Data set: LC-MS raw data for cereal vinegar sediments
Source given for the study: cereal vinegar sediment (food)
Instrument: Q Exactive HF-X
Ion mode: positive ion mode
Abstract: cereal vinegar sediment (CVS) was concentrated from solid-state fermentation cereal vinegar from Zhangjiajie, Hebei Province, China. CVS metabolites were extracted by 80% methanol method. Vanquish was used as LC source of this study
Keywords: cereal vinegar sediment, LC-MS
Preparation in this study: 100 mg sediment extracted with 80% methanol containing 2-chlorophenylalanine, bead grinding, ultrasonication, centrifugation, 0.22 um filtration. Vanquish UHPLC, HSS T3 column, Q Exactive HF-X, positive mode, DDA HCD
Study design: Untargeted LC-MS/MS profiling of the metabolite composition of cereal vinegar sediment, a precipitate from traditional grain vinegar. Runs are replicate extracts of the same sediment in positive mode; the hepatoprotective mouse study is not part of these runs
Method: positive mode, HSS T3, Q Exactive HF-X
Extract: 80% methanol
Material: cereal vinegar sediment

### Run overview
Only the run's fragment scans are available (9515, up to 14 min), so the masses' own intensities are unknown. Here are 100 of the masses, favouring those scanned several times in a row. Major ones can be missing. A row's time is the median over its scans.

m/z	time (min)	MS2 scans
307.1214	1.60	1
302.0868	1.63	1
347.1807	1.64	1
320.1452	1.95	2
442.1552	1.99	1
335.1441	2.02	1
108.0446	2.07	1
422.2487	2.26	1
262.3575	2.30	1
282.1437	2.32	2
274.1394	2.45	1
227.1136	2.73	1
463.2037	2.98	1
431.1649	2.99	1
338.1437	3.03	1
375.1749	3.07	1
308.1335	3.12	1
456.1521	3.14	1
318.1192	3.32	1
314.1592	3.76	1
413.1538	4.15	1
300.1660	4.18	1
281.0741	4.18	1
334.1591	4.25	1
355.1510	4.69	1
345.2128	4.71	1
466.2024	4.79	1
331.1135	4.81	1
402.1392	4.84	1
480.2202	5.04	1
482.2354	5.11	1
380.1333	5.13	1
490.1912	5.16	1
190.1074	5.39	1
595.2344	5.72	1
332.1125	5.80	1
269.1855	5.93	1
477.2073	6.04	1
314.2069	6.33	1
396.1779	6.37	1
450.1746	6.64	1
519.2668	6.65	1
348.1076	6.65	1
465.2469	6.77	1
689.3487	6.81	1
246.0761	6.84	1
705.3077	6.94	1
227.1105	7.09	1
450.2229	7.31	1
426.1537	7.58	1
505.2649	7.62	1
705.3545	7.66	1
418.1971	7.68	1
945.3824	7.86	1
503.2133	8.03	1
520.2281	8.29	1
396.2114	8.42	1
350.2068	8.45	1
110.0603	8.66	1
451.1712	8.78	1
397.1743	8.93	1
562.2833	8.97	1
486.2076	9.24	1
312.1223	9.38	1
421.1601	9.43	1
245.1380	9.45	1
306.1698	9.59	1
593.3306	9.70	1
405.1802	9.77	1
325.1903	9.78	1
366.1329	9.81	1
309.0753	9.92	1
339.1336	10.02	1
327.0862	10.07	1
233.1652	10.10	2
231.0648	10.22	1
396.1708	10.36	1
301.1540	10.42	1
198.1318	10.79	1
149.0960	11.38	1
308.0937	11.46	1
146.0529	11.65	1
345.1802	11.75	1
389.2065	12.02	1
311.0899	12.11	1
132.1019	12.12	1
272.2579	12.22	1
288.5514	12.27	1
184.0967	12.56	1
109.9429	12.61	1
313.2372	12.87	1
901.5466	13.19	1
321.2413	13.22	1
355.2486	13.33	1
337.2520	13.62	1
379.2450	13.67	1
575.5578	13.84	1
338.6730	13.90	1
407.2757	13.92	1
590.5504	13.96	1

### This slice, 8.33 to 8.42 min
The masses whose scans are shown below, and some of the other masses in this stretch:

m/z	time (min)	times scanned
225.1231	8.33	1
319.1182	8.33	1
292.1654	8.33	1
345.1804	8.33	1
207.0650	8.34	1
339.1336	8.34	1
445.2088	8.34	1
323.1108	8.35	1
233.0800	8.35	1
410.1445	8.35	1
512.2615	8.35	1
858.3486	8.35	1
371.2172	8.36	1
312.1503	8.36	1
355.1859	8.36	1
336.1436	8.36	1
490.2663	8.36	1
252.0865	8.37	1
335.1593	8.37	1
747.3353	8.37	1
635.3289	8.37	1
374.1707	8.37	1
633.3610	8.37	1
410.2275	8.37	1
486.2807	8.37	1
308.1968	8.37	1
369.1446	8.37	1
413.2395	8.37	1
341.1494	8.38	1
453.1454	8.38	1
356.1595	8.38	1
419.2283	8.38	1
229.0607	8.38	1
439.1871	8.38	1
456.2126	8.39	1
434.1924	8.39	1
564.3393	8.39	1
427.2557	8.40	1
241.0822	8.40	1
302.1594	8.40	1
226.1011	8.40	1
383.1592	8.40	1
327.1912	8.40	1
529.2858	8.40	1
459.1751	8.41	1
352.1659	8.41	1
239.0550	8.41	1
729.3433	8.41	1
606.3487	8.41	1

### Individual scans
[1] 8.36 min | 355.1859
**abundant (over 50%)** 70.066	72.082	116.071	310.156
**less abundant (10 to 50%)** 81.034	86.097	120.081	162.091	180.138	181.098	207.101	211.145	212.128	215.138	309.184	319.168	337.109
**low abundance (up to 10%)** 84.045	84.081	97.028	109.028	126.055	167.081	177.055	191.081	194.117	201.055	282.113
C17H27N2O6+; most likely C17H26N2O6 as [M+H]+. No structure assigned. Confidence 0.80.
Fragment ions: m/z 319.168 C17H23N2O4+ loss of 2 H2O | m/z 211.145 C11H19N2O2+ loss of C6H8O4 | m/z 191.081 C10H11N2O2+ loss of C7H16O4 | m/z 181.098 C9H13N2O2+ loss of C8H14O4 | m/z 177.055 C10H9O3+ loss of C7H18N2O3 | m/z 162.091 C10H12NO+ loss of C7H15NO5 | m/z 126.055 C6H8NO2+ | m/z 120.081 C8H10N+ | m/z 116.071 C5H10NO2+ | m/z 109.028 C6H5O2+ | m/z 97.028 C5H5O2+ | m/z 86.097 C5H12N+ | m/z 84.081 C5H10N+ | m/z 84.045 C4H6NO+ | m/z 81.034 C5H5O+ | m/z 72.082 C4H10N+ | m/z 70.066 C4H8N+

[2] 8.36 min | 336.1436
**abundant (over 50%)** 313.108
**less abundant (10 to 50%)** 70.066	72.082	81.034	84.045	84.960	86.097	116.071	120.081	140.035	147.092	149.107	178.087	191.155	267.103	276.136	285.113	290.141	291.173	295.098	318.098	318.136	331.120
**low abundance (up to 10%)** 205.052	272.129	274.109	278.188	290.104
Reads as metal adduct ion. Confidence 0.57.

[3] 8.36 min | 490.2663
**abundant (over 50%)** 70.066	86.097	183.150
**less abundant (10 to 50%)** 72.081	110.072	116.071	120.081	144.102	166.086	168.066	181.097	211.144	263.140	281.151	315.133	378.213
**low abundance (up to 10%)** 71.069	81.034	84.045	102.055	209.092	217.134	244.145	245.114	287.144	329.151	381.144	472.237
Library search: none. Formula: undetermined. Low-mass fragments fit 120.081 C8H10N+, 116.071 C5H10NO2+, 110.072 C5H8N3+, 102.055 C4H8NO2+, 86.097 C5H12N+, 84.045 C4H6NO+, 81.034 C5H5O+, 72.081 C4H10N+, 70.066 C4H8N+. Possible markers: 120.081 (phenylalanine immonium), 86.097 (leucine or isoleucine immonium), 70.066 (proline immonium).

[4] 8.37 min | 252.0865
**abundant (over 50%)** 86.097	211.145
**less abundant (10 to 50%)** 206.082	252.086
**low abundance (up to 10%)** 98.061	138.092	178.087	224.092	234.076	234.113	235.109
Ion formula probably C12H14NO5+. Another ion of the same compound would help confirm this.

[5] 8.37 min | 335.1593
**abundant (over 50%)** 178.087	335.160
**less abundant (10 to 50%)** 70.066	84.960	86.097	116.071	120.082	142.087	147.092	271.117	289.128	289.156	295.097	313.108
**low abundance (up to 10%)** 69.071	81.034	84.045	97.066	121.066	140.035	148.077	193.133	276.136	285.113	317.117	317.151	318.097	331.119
Ion formula probably C17H23N2O5+. Confidence 0.58.
Fragment ions: m/z 335.160 precursor | m/z 317.151 C17H21N2O4+ loss of H2O | m/z 289.156 C16H21N2O3+ loss of CH2O2 | m/z 193.133 C11H17N2O+ loss of C6H6O4 | m/z 178.087 C10H12NO2+ loss of C7H11NO3 | m/z 148.077 C9H10NO+ loss of C8H13NO4 | m/z 147.092 C9H11N2+ loss of C8H12O5 | m/z 142.087 C7H12NO2+ loss of C10H11NO3 | m/z 140.035 C6H6NO3+ loss of C11H17NO2 | m/z 121.066 C8H9O+ | m/z 120.082 C8H10N+ | m/z 116.071 C5H10NO2+ | m/z 97.066 C6H9O+ | m/z 86.097 C5H12N+ | m/z 84.045 C4H6NO+ | m/z 81.034 C5H5O+ | m/z 70.066 C4H8N+ | m/z 69.071 C5H9+

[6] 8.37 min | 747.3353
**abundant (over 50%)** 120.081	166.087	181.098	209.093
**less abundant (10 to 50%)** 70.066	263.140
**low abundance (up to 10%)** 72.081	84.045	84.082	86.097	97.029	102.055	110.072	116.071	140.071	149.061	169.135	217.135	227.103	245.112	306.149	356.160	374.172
Ion formula probably C38H47N6O10+. Confidence 0.72.
Fragment ions: m/z 263.140 C14H19N2O3+ | m/z 209.093 C10H13N2O3+ | m/z 181.098 C9H13N2O2+ | m/z 166.087 C9H12NO2+ | m/z 120.081 C8H10N+ | m/z 86.097 C5H12N+ | m/z 84.045 C4H6NO+ | m/z 72.081 C4H10N+ | m/z 70.066 C4H8N+
Ranked candidates for C19H23N3O5 [2M+H]+: O=C1CCC(C(=O)NC(Cc2ccccc2)C(=O)N2CCCC2C(=O)O)N1 0.07 | O=C1CCC(C(=O)N2CCCC2C(=O)NC(Cc2ccccc2)C(=O)O)N1 (in silico) 0.03 | not listed 0.90

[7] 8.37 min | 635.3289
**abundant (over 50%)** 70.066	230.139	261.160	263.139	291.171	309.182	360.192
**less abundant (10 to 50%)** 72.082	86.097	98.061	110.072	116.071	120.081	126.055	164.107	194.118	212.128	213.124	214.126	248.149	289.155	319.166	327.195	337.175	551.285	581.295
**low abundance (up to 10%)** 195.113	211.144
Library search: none. Formula: undetermined. Low-mass fragments fit 164.107 C10H14NO+, 126.055 C6H8NO2+, 120.081 C8H10N+, 116.071 C5H10NO2+, 110.072 C5H8N3+, 98.061 C5H8NO+, 86.097 C5H12N+, 72.082 C4H10N+, 70.066 C4H8N+. Possible markers: 86.097 (leucine or isoleucine immonium), 70.066 (proline immonium).

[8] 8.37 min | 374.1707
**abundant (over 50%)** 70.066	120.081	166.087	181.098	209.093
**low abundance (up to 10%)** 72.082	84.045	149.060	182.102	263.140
C19H24N3O5+; most likely C19H23N3O5 as [M+H]+. No structure assigned. Confidence 0.74.
Fragment ions: m/z 263.140 C14H19N2O3+ loss of C5H5NO2 | m/z 209.093 C10H13N2O3+ loss of C9H11NO2 | m/z 181.098 C9H13N2O2+ loss of C10H11NO3 | m/z 166.087 C9H12NO2+ | m/z 120.081 C8H10N+ | m/z 84.045 C4H6NO+ | m/z 70.066 C4H8N+
Ranked candidates for C19H23N3O5 [M+H]+: O=C1CCC(C(=O)N2CCCC2C(=O)NC(Cc2ccccc2)C(=O)O)N1 (in silico) 0.12 | O=C1CCC(C(=O)NC(Cc2ccccc2)C(=O)N2CCCC2C(=O)O)N1 0.05 | not listed 0.83

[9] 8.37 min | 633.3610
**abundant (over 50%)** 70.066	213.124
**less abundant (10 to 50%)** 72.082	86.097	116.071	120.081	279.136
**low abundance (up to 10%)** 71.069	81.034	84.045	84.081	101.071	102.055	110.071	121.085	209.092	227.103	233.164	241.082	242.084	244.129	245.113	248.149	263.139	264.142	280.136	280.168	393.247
Ion formula probably C31H49N6O8+. This spectrum alone may not be enough to confirm it. Confidence 0.62.
Fragment ions: m/z 213.124 C10H17N2O3+ | m/z 209.092 C10H13N2O3+ | m/z 120.081 C8H10N+ | m/z 116.071 C5H10NO2+ | m/z 102.055 C4H8NO2+ | m/z 86.097 C5H12N+ | m/z 84.045 C4H6NO+ | m/z 72.082 C4H10N+ | m/z 70.066 C4H8N+

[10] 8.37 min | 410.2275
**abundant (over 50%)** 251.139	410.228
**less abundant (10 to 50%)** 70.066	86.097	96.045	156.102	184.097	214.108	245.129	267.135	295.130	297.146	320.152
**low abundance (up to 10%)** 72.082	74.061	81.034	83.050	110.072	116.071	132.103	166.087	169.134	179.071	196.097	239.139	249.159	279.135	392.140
Ion formula probably C20H32N3O6+. This scan alone may not settle the call. Confidence 0.73.
Fragment ions: m/z 410.228 precursor | m/z 320.152 C17H22NO5+ loss of C3H10N2O | m/z 297.146 C14H21N2O5+ loss of C6H11NO | m/z 295.130 C14H19N2O5+ loss of C6H13NO | m/z 279.135 C14H19N2O4+ loss of C6H13NO2 | m/z 267.135 C13H19N2O4+ loss of C7H13NO2 | m/z 251.139 C13H19N2O3+ loss of C7H13NO3 | m/z 245.129 C14H17N2O2+ loss of C6H15NO4 | m/z 239.139 C12H19N2O3+ loss of C8H13NO3 | m/z 214.108 C10H16NO4+ loss of C10H16N2O2 | m/z 196.097 C10H14NO3+ | m/z 184.097 C9H14NO3+ | m/z 179.071 C10H11O3+ | m/z 169.134 C9H17N2O+ | m/z 166.087 C9H12NO2+ | m/z 156.102 C8H14NO2+ | m/z 132.103 C6H14NO2+ | m/z 116.071 C5H10NO2+ | m/z 110.072 C5H8N3+ | m/z 96.045 C5H6NO+ | m/z 86.097 C5H12N+ | m/z 83.050 C5H7O+ | m/z 81.034 C5H5O+ | m/z 74.061 C3H8NO+ | m/z 72.082 C4H10N+ | m/z 70.066 C4H8N+

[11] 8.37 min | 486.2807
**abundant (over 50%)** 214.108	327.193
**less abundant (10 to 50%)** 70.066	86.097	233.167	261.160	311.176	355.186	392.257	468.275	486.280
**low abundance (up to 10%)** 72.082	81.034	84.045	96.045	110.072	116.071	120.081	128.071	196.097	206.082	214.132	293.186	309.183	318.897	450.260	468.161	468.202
C23H40N3O8+; most likely C23H39N3O8 as [M+H]+. No structure assigned. Confidence 0.84. Class: Carboxylic acids and derivatives.
Fragment ions: m/z 486.280 precursor | m/z 392.257 C21H34N3O4+ loss of C2H6O4 | m/z 327.193 C16H27N2O5+ loss of C7H13NO3 | m/z 309.183 C16H25N2O4+ loss of C7H15NO4 | m/z 233.167 C14H21N2O+ | m/z 214.108 C10H16NO4+ | m/z 128.071 C6H10NO2+ | m/z 120.081 C8H10N+ | m/z 116.071 C5H10NO2+ | m/z 110.072 C5H8N3+ | m/z 86.097 C5H12N+ | m/z 84.045 C4H6NO+ | m/z 81.034 C5H5O+ | m/z 72.082 C4H10N+ | m/z 70.066 C4H8N+

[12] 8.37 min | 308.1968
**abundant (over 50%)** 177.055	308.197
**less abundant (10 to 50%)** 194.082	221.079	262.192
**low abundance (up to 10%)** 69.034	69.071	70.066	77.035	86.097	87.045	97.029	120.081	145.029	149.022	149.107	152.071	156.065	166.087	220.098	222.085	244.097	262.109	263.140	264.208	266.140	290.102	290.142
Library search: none. Formula: undetermined. Mass differences fit CH2O2 to 262.192. Low-mass fragments fit 149.107 C9H13N2+, 69.034 C4H5O+.

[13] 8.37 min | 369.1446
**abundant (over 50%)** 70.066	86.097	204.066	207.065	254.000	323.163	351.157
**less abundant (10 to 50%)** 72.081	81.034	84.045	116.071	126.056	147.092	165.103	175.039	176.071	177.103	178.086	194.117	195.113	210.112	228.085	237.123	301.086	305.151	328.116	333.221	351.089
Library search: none. Formula: undetermined. Low-mass fragments fit 165.103 C9H13N2O+, 147.092 C9H11N2+, 126.056 C6H8NO2+, 116.071 C5H10NO2+, 86.097 C5H12N+, 84.045 C4H6NO+, 81.034 C5H5O+, 72.081 C4H10N+, 70.066 C4H8N+. Possible markers: 86.097 (leucine or isoleucine immonium), 84.045 (glutamate or glutamine fragment), 70.066 (proline immonium).

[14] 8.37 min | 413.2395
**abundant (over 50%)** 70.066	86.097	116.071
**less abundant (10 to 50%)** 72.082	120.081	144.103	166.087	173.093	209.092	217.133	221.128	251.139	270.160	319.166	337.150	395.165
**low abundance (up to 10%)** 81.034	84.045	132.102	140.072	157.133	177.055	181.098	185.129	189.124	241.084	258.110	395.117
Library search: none. Formula: undetermined. Low-mass fragments fit 173.093 C7H13N2O3+, 144.103 C7H14NO2+, 140.072 C7H10NO2+, 120.081 C8H10N+, 116.071 C5H10NO2+, 86.097 C5H12N+, 84.045 C4H6NO+, 81.034 C5H5O+, 72.082 C4H10N+, 70.066 C4H8N+. Possible markers: 120.081 (phenylalanine immonium), 86.097 (leucine or isoleucine immonium), 70.066 (proline immonium).

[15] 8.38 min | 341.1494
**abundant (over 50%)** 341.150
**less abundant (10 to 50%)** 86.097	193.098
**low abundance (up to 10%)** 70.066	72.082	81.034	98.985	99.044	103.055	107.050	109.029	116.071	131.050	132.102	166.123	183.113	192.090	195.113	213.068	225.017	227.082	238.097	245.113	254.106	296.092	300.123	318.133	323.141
C19H21N2O4+; most likely C19H20N2O4 as [M+H]+. No structure assigned. Confidence 0.83.
Fragment ions: m/z 341.150 precursor | m/z 323.141 C19H19N2O3+ loss of H2O | m/z 296.092 C17H14NO4+ loss of C2H7N | m/z 227.082 C13H11N2O2+ loss of C6H10O2 | m/z 195.113 C10H15N2O2+ loss of C9H6O2 | m/z 193.098 C10H13N2O2+ loss of C9H8O2 | m/z 192.090 C10H12N2O2+• | m/z 183.113 C9H15N2O2+ loss of C10H6O2 | m/z 166.123 C10H16NO+ loss of C9H5NO3 | m/z 132.102 C6H14NO2+ | m/z 131.050 C9H7O+ | m/z 116.071 C5H10NO2+ | m/z 109.029 C6H5O2+ | m/z 107.050 C7H7O+ | m/z 103.055 C8H7+ | m/z 99.044 C5H7O2+ | m/z 86.097 C5H12N+ | m/z 81.034 C5H5O+ | m/z 72.082 C4H10N+ | m/z 70.066 C4H8N+

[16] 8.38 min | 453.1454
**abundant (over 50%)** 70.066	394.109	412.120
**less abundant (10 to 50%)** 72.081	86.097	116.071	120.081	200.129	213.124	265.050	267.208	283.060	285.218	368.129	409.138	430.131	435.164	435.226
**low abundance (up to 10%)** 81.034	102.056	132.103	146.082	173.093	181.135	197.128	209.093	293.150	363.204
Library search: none. Formula: undetermined. Low-mass fragments fit 173.093 C7H13N2O3+, 146.082 C6H12NO3+, 132.103 C6H14NO2+, 120.081 C8H10N+, 116.071 C5H10NO2+, 86.097 C5H12N+, 81.034 C5H5O+, 72.081 C4H10N+, 70.066 C4H8N+. Possible markers: 86.097 (leucine or isoleucine immonium), 70.066 (proline immonium).

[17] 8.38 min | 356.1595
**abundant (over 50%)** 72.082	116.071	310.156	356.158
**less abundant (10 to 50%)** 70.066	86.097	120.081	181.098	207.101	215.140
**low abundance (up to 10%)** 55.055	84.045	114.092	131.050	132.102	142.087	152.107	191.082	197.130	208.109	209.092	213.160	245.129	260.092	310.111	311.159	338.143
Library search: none. Formula candidates: C19H22N3O4+, score 0.54. The first would be C19H21N3O4 as [M+H]+. Assuming C19H22N3O4+: fragment formulas: 310.156 C18H20N3O2+, 208.109 C10H14N3O2+, 191.082 C10H11N2O2+, 181.098 C9H13N2O2+, 142.087 C7H12NO2+, 120.081 C8H10N+, 116.071 C5H10NO2+, 114.092 C6H12NO+, 86.097 C5H12N+, 72.082 C4H10N+, 70.066 C4H8N+. Mass differences fit CH2O2 to 310.156.

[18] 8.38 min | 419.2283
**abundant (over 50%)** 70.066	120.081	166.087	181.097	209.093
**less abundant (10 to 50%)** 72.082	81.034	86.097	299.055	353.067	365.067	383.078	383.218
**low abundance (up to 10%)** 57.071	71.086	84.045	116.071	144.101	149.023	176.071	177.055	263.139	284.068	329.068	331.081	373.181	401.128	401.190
Ion formula C21H31N4O5+; adduct and structure open. Another ion of the same compound would help confirm this. Confidence 0.93.
Fragment ions: m/z 263.139 C14H19N2O3+ loss of C7H12N2O2 | m/z 209.093 C10H13N2O3+ | m/z 181.097 C9H13N2O2+ | m/z 177.055 C10H9O3+ | m/z 176.071 C10H10NO2+ | m/z 166.087 C9H12NO2+ | m/z 149.023 C8H5O3+ | m/z 120.081 C8H10N+ | m/z 116.071 C5H10NO2+ | m/z 86.097 C5H12N+ | m/z 84.045 C4H6NO+ | m/z 81.034 C5H5O+ | m/z 72.082 C4H10N+ | m/z 71.086 C5H11+ | m/z 70.066 C4H8N+ | m/z 57.071 C4H9+

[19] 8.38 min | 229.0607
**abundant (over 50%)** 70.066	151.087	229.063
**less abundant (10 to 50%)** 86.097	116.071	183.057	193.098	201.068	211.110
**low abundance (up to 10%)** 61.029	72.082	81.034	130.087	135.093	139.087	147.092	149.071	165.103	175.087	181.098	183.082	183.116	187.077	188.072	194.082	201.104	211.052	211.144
C12H9N2O3+; most likely C12H8N2O3 as [M+H]+. No structure assigned.

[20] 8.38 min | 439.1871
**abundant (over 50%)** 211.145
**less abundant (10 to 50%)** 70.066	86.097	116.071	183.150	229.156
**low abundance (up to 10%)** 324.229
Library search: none. Formula candidates: C24H27N2O6+, score 0.18. Low-mass fragments fit 116.071 C5H10NO2+, 86.097 C5H12N+, 70.066 C4H8N+. Possible markers: 70.066 (proline immonium).

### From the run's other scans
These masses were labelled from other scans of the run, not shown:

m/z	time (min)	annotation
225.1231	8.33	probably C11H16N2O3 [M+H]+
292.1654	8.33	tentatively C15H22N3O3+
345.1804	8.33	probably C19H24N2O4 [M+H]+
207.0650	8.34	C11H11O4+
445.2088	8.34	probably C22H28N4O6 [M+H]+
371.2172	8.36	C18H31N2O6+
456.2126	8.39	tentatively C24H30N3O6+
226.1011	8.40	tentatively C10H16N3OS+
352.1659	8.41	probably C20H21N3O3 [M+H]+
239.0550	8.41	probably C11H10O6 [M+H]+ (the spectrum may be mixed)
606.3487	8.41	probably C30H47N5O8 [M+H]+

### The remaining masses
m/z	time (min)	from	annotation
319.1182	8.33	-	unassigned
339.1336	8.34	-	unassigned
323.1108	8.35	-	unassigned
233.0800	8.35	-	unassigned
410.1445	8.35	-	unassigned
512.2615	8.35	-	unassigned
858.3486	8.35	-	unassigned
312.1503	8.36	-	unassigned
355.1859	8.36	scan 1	probably C17H26N2O6 [M+H]+
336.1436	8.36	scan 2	probably a metal adduct ion
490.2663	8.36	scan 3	unassigned
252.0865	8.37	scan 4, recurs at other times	tentatively C12H14NO5+ (perhaps background, or a peak's tail)
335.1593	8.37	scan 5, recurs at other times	tentatively C17H23N2O5+ (perhaps background, or a peak's tail)
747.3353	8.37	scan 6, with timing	probably [2M+H]+ of the molecule that gives 374.1707 (C19H23N3O5)
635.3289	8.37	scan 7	unassigned
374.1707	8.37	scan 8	probably C19H23N3O5 [M+H]+
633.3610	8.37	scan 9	tentatively C31H49N6O8+
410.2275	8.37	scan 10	tentatively C20H32N3O6+
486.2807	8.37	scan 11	probably C23H39N3O8 [M+H]+
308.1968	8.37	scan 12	unassigned
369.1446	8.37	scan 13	unassigned
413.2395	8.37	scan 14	unassigned
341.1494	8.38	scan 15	probably C19H20N2O4 [M+H]+
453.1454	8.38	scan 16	unassigned
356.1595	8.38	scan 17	unassigned
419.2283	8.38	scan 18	probably C21H31N4O5+
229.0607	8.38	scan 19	probably C12H8N2O3 [M+H]+
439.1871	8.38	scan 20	unassigned
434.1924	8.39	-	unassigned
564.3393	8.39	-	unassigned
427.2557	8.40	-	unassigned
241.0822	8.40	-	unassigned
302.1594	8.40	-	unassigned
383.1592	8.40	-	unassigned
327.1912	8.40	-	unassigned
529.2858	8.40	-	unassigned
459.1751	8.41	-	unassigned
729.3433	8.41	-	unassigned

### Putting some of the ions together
- At 8.37 min, 2 masses probably come from one molecule, C19H23N3O5: 374.1707 [M+H]+ and 747.3353 [2M+H]+.